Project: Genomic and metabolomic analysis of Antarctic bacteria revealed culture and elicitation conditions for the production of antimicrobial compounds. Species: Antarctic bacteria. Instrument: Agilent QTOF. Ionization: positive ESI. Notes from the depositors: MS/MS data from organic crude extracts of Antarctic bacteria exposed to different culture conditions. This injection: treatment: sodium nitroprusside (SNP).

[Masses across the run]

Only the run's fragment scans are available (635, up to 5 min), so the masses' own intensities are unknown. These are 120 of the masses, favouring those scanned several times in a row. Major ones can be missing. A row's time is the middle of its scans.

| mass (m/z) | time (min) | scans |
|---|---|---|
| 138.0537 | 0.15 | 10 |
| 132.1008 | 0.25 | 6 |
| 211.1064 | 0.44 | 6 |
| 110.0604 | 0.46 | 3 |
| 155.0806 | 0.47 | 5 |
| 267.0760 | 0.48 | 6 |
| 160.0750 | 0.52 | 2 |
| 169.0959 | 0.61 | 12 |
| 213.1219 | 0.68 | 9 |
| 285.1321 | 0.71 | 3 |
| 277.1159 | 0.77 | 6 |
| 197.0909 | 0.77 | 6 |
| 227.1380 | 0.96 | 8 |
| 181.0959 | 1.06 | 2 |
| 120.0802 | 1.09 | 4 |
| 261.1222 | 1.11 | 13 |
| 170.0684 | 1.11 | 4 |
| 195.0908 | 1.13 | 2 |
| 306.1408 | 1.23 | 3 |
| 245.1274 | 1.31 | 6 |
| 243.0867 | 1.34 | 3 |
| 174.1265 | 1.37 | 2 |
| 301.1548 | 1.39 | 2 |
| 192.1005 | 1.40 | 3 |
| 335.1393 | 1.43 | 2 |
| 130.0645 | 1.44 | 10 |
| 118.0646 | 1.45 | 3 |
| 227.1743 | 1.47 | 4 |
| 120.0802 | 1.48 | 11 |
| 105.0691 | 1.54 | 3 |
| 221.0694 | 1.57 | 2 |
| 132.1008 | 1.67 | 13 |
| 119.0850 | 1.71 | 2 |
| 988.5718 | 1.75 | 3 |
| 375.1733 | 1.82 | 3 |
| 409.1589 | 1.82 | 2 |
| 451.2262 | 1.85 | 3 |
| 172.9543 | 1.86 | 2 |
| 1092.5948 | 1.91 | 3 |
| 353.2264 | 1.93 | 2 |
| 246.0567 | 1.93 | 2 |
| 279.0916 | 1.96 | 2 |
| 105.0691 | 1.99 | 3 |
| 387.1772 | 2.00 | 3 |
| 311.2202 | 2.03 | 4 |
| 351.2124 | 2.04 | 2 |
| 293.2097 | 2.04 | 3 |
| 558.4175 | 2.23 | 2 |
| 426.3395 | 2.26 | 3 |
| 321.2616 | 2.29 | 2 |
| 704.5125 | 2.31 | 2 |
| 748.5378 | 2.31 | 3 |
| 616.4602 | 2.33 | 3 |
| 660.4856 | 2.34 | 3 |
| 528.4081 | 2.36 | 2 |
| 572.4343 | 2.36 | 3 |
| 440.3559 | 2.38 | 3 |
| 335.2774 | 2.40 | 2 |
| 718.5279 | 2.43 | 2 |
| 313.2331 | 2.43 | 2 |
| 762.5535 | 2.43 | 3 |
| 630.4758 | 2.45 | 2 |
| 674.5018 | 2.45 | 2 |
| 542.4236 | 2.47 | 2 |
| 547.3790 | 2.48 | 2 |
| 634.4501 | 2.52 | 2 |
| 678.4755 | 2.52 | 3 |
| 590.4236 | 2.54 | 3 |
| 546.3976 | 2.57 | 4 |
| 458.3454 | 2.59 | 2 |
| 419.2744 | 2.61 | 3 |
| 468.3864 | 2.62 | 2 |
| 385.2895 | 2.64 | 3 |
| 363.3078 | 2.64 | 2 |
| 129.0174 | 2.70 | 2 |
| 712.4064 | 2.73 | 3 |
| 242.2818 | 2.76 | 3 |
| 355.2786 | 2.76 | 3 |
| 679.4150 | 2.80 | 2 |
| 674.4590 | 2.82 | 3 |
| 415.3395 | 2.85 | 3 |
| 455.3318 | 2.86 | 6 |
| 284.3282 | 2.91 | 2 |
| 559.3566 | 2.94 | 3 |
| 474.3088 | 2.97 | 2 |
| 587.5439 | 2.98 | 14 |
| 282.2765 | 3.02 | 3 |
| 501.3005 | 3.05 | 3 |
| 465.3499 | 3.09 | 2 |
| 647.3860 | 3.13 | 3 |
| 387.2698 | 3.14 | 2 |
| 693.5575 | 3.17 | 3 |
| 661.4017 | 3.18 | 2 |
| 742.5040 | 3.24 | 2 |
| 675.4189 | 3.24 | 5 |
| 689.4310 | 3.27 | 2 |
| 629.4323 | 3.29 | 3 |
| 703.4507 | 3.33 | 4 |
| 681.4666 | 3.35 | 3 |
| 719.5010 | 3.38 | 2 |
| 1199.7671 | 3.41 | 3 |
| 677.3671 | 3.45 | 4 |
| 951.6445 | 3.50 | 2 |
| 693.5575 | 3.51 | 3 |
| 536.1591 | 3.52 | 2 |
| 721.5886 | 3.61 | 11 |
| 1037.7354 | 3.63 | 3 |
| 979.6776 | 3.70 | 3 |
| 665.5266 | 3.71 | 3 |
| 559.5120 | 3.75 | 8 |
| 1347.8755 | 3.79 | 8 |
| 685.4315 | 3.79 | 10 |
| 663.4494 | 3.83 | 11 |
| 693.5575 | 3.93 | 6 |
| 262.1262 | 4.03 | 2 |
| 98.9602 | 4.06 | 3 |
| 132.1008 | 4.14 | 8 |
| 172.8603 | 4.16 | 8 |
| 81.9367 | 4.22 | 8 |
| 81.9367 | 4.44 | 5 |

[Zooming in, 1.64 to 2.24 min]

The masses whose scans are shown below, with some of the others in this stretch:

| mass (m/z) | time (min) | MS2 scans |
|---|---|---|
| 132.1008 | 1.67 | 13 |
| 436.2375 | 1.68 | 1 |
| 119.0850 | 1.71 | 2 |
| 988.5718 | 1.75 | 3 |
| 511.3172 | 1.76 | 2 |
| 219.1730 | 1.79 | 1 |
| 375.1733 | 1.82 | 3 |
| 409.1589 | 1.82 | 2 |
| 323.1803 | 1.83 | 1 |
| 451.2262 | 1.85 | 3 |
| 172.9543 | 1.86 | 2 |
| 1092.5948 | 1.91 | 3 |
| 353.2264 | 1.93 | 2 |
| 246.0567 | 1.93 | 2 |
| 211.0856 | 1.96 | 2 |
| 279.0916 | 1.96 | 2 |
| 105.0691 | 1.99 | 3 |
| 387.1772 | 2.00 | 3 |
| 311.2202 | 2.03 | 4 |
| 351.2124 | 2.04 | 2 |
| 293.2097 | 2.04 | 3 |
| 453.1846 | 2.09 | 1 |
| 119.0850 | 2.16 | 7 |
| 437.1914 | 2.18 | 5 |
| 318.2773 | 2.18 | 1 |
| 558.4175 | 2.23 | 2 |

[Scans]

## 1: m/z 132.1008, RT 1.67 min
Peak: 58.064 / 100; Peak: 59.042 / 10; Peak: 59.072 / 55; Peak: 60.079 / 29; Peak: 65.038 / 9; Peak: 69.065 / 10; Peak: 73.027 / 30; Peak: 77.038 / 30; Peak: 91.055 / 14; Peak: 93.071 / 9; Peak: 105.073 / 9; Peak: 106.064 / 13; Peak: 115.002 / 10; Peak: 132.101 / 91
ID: Composition C6H14NO2+; not identified further.
Fragment ions:
58.064: C3H8N+ (C3H6O2 lost)
60.079: C3H10N+ (C3H4O2 lost)
65.038: C5H5+
73.027: C3H5O2+ (C3H9N lost)
132.101: C6H14NO2+ precursor
Chance of each structure:
(2-hydroxy-3-oxopropyl)-trimethylazanium, C[N+](C)(C)CC(O)C=O as [M]+, p=18%
Beta-alanine betaine, C[N+](C)(C)CCC(=O)[O-] as [M+H]+, p=14%
not listed, p=68%

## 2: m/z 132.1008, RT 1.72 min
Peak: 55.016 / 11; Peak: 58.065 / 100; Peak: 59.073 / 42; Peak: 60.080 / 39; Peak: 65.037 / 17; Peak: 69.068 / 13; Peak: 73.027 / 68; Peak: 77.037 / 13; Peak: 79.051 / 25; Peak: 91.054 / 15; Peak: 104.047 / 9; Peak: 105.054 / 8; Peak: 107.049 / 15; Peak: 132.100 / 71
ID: Composition C6H14NO2+; not identified further.
Fragment ions:
58.065: C3H8N+ (C3H6O2 lost)
60.080: C3H10N+ (C3H4O2 lost)
65.037: C5H5+
69.068: C5H9+ (CH5NO2 lost)
73.027: C3H5O2+ (C3H9N lost)
132.100: C6H14NO2+ precursor
Chance of each structure:
(2-hydroxy-3-oxopropyl)-trimethylazanium, C[N+](C)(C)CC(O)C=O as [M]+, p=18%
Beta-alanine betaine, C[N+](C)(C)CCC(=O)[O-] as [M+H]+, p=14%
not listed, p=68%

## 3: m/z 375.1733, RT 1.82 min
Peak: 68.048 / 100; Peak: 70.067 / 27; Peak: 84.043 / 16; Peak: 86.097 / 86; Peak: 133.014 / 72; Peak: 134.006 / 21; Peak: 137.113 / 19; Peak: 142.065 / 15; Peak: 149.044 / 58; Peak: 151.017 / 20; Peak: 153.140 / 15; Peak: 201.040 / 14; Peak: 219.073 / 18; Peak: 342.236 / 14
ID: Fragments with one fitting formula: 142.065 C10H8N+, 86.097 C5H12N+. Possible markers: 86.097 (leucine or isoleucine immonium). No formula scored well. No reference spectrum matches.

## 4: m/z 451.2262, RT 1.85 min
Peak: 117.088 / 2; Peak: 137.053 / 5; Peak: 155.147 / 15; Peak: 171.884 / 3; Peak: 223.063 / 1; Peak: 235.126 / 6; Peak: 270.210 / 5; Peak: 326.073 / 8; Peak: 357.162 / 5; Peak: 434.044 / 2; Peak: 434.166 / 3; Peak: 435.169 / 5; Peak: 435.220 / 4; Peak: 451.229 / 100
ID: Composition C22H36NaO8+; not identified further. Another ion of the same compound would help confirm this.

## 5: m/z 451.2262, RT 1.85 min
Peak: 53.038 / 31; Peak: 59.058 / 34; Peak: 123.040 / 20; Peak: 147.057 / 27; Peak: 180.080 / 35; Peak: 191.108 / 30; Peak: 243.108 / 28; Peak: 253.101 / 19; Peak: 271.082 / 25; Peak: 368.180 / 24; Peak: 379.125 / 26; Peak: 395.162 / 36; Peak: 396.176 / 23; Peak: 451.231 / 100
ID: Composition C22H36NaO8+; not identified further. Another ion of the same compound would help confirm this.

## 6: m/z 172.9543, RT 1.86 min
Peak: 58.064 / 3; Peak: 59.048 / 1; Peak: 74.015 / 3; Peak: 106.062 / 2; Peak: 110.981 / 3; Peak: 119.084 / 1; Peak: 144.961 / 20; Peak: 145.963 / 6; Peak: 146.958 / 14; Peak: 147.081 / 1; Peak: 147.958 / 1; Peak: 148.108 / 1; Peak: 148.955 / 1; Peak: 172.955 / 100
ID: Likely inorganic or metal-containing ion.

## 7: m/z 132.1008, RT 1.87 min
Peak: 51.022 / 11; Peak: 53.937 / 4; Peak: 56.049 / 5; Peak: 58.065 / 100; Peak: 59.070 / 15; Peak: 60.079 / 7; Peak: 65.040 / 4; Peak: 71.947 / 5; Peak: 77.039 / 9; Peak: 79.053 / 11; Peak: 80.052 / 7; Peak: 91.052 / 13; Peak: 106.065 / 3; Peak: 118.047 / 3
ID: Composition C6H14NO2+; not identified further. This scan alone may not settle the call.
Fragment ions:
51.022: C4H3+
56.049: C3H6N+ (C3H8O2 lost)
58.065: C3H8N+ (C3H6O2 lost)
79.053: C6H7+ (2 H2O + NH3 lost)
Chance of each structure:
(2-hydroxy-3-oxopropyl)-trimethylazanium, C[N+](C)(C)CC(O)C=O as [M]+, p=17%
Beta-alanine betaine, C[N+](C)(C)CCC(=O)[O-] as [M+H]+, p=13%
not listed, p=70%

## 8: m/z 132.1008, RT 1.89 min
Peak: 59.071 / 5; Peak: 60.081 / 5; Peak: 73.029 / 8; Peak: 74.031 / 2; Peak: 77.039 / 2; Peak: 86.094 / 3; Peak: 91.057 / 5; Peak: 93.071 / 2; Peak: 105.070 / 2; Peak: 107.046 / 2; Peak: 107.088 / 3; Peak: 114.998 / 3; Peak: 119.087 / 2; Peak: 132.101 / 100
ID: Composition C6H14NO2+; not identified further. This scan alone may not settle the call.

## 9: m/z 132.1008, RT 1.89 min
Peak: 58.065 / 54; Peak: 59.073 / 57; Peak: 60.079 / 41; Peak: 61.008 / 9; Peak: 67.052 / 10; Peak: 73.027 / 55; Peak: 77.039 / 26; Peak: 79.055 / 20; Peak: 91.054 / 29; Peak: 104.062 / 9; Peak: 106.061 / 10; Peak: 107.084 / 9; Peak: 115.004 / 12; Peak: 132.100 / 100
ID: Mass differences fit C3H9N to 73.027. Fragments with one fitting formula: 73.027 C3H5O2+, 60.079 C3H10N+, 58.065 C3H8N+. Tentative formulas, best first: C6H14NO2+ 0.41. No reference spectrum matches.

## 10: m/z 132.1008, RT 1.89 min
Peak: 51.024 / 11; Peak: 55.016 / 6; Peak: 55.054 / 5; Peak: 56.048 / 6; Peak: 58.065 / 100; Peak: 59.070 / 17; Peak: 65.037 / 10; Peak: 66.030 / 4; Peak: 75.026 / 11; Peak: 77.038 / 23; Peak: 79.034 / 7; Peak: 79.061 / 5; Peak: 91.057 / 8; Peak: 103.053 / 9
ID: Composition C6H14NO2+; not identified further. This scan alone may not settle the call.
Fragment ions:
51.024: C4H3+
55.054: C4H7+ (C2H7NO2 lost)
56.048: C3H6N+ (C3H8O2 lost)
58.065: C3H8N+ (C3H6O2 lost)
65.037: C5H5+
Chance of each structure:
(2-hydroxy-3-oxopropyl)-trimethylazanium, C[N+](C)(C)CC(O)C=O as [M]+, p=17%
Beta-alanine betaine, C[N+](C)(C)CCC(=O)[O-] as [M+H]+, p=13%
not listed, p=70%

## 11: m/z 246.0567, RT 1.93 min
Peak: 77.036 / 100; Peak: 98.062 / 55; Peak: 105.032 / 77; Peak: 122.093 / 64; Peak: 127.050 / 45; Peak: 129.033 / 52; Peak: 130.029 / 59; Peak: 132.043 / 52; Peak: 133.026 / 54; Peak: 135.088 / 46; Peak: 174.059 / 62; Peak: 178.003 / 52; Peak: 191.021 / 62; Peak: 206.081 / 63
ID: No formula scored well. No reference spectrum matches.

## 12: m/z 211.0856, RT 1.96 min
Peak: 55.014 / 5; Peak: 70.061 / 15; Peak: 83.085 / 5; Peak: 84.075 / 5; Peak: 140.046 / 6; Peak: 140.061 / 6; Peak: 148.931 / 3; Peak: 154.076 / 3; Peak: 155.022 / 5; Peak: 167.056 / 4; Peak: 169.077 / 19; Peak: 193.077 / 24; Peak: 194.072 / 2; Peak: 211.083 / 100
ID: Mass differences fit H2O to 193.077, C2H2O to 169.077, C4H8 to 155.022. Fragments with one fitting formula: 83.085 C6H11+. No formula scored well. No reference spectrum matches.

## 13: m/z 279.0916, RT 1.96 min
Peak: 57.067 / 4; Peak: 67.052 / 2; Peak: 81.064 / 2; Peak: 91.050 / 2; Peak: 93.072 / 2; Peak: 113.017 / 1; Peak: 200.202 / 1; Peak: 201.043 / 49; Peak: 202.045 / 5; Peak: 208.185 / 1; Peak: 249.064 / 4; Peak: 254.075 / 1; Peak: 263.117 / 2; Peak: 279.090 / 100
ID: [M+H]+ of C18H15OP; best candidate, uncertain: Triphenylphosphine oxide, O=P(c1ccccc1)(c1ccccc1)c1ccccc1.

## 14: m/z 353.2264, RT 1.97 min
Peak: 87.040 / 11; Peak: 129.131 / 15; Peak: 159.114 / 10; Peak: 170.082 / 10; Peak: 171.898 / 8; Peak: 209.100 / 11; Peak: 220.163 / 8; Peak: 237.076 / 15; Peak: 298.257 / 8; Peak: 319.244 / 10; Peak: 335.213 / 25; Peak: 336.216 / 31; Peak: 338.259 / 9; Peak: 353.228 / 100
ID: Ion formula probably C18H34NaO5+. This scan alone may not settle the call.

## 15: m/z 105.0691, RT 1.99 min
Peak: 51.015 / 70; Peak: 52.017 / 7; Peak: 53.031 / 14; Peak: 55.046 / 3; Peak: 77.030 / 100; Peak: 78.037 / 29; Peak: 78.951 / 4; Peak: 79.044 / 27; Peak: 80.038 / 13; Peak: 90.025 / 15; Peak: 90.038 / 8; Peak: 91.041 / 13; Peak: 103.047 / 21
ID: Ion formula probably C8H9+. This scan alone may not settle the call. Much of the strong signal is not assigned to this ion.

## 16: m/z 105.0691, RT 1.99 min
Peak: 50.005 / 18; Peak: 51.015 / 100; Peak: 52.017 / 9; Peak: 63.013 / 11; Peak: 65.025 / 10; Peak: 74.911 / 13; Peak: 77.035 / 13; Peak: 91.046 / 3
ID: Ion formula probably C8H9+. This scan alone may not settle the call. Much of the strong signal is not assigned to this ion.

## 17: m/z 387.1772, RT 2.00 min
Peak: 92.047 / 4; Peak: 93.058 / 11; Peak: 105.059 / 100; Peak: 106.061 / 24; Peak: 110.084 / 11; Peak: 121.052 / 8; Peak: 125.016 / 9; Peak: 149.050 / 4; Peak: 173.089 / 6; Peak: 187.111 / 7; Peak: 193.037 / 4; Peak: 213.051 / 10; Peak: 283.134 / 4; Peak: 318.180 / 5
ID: Ion formula probably C22H27O6+. This scan alone may not settle the call. Much of the strong signal is not assigned to this ion.

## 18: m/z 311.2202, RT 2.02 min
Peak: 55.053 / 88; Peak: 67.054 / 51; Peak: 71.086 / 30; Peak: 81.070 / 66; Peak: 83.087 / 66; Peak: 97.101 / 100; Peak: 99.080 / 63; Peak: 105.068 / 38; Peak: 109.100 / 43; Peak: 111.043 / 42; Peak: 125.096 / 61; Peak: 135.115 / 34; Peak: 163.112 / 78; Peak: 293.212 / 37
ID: Composition C18H31O4+; not identified further.
Fragment ions:
55.053: C4H7+
67.054: C5H7+
71.086: C5H11+
81.070: C6H9+
97.101: C7H13+
99.080: C6H11O+
105.068: C8H9+
109.100: C8H13+
111.043: C6H7O2+
125.096: C8H13O+
135.115: C10H15+
163.112: C11H15O+
293.212: C18H29O3+ (H2O lost)

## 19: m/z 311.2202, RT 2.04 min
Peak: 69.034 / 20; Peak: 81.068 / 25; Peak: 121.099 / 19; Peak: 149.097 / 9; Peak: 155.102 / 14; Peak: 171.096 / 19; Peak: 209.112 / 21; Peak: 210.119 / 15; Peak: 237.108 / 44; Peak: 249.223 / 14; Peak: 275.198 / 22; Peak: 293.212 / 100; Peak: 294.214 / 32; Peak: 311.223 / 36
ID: Ion formula probably C18H31O4+.
Fragment ions:
69.034: C4H5O+
81.068: C6H9+
149.097: C10H13O+
249.223: C17H29O+ (CH2O3 lost)
275.198: C18H27O2+ (2 H2O lost)
293.212: C18H29O3+ (H2O lost)
311.223: C18H31O4+ precursor

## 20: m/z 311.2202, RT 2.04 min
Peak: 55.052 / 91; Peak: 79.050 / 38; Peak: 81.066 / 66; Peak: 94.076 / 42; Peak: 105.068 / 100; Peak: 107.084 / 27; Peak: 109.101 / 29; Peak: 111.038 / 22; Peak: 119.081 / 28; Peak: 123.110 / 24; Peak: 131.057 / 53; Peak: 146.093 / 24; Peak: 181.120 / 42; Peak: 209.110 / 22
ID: Ion formula probably C18H31O4+. Much of the strong signal is not assigned to this ion.

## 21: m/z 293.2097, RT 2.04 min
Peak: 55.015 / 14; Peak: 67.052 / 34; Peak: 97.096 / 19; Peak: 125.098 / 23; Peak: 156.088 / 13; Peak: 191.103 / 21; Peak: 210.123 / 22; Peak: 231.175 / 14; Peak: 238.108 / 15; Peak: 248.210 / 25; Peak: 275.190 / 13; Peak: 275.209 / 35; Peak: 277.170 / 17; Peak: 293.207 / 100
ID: Composition C18H29O3+; not identified further. This scan alone may not settle the call. Much of the strong signal is not assigned to this ion.

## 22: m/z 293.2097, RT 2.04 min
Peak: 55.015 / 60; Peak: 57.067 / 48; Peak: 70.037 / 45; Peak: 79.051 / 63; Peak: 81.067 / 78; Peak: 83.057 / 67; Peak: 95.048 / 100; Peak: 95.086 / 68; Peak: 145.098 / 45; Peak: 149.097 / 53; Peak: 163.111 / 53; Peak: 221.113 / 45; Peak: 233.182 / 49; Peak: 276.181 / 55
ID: Composition C18H29O3+; not identified further. Much of the strong signal is not assigned to this ion.

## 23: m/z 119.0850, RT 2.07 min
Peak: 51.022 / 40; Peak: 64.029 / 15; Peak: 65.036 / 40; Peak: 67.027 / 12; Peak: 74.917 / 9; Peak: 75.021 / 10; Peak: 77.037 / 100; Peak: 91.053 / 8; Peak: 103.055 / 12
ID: Composition C9H11+; not identified further.
Fragment ions:
51.022: C4H3+ (C5H8 lost)
77.037: C6H5+ (C3H6 lost)
91.053: C7H7+ (C2H4 lost)
103.055: C8H7+ (CH4 lost)

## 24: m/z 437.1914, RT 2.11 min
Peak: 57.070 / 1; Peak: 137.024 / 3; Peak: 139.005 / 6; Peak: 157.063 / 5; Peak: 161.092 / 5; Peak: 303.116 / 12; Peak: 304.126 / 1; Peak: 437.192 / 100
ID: Ion formula probably C24H30NaO6+. Another ion of the same compound would help confirm this.
Fragment ions:
57.070: C4H9+
137.024: C7H5O3+
161.092: C9H14NaO+
437.192: C24H30NaO6+ precursor

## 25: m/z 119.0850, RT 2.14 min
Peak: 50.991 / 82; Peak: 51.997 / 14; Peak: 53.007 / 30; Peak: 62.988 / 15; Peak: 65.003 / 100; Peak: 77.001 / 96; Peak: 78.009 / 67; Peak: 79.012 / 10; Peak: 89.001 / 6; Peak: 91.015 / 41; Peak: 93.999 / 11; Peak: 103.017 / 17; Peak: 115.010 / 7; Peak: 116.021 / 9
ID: Composition C9H11+; not identified further. This scan alone may not settle the call. Much of the strong signal is not assigned to this ion.

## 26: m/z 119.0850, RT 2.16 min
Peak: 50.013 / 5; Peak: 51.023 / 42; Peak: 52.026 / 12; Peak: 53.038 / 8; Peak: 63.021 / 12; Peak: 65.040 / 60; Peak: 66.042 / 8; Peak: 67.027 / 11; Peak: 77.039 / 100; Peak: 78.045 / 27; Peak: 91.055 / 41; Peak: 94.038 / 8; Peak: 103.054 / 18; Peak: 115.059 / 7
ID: Composition C9H11+; not identified further.
Fragment ions:
51.023: C4H3+ (C5H8 lost)
53.038: C4H5+ (C5H6 lost)
63.021: C5H3+ (C4H8 lost)
77.039: C6H5+ (C3H6 lost)
91.055: C7H7+ (C2H4 lost)
103.054: C8H7+ (CH4 lost)

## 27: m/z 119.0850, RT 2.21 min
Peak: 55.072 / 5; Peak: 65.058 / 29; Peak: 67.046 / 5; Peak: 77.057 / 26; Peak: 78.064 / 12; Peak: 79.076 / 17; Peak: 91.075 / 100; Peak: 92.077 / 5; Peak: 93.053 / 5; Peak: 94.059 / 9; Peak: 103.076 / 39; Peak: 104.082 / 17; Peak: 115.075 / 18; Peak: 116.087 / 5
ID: Composition C9H11+; not identified further. This scan alone may not settle the call. Much of the strong signal is not assigned to this ion.

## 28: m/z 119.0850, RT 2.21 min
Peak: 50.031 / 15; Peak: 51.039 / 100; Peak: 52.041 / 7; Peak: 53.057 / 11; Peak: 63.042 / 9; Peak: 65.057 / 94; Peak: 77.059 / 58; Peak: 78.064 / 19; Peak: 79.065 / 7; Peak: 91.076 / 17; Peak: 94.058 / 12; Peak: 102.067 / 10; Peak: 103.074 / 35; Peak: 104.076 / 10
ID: Ion formula probably C9H11+. This scan alone may not settle the call. Much of the strong signal is not assigned to this ion.

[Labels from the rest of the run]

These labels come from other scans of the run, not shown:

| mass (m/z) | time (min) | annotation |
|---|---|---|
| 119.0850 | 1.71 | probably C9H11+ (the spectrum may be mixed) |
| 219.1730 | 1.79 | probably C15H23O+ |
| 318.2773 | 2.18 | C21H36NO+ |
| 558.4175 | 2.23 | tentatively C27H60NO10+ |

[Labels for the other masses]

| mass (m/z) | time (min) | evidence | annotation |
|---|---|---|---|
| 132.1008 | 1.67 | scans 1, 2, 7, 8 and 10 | C6H14NO2+ |
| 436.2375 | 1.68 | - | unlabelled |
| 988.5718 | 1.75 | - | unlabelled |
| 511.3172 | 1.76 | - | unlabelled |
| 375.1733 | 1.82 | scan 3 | unlabelled |
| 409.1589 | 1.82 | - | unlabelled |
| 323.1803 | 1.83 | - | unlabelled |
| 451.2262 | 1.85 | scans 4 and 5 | probably C22H36NaO8+ |
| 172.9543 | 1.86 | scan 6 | probably an inorganic or metal-containing ion |
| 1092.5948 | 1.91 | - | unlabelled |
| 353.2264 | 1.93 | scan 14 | tentatively C18H34NaO5+ |
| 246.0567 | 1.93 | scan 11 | unlabelled |
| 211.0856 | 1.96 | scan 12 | unlabelled |
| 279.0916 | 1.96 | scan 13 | tentatively Triphenylphosphine oxide, C18H15OP [M+H]+, usually a lab contaminant |
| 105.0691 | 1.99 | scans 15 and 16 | tentatively C8H9+ (the spectrum may be mixed) |
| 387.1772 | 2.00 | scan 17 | tentatively C22H27O6+ (the spectrum may be mixed) |
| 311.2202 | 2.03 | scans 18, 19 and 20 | C18H31O4+ |
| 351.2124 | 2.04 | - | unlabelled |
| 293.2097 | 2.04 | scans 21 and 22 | probably C18H29O3+ (the spectrum may be mixed) |
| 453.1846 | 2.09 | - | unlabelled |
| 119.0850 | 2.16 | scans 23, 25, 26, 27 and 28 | C9H11+ |
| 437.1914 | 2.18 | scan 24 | tentatively C24H30NaO6+ |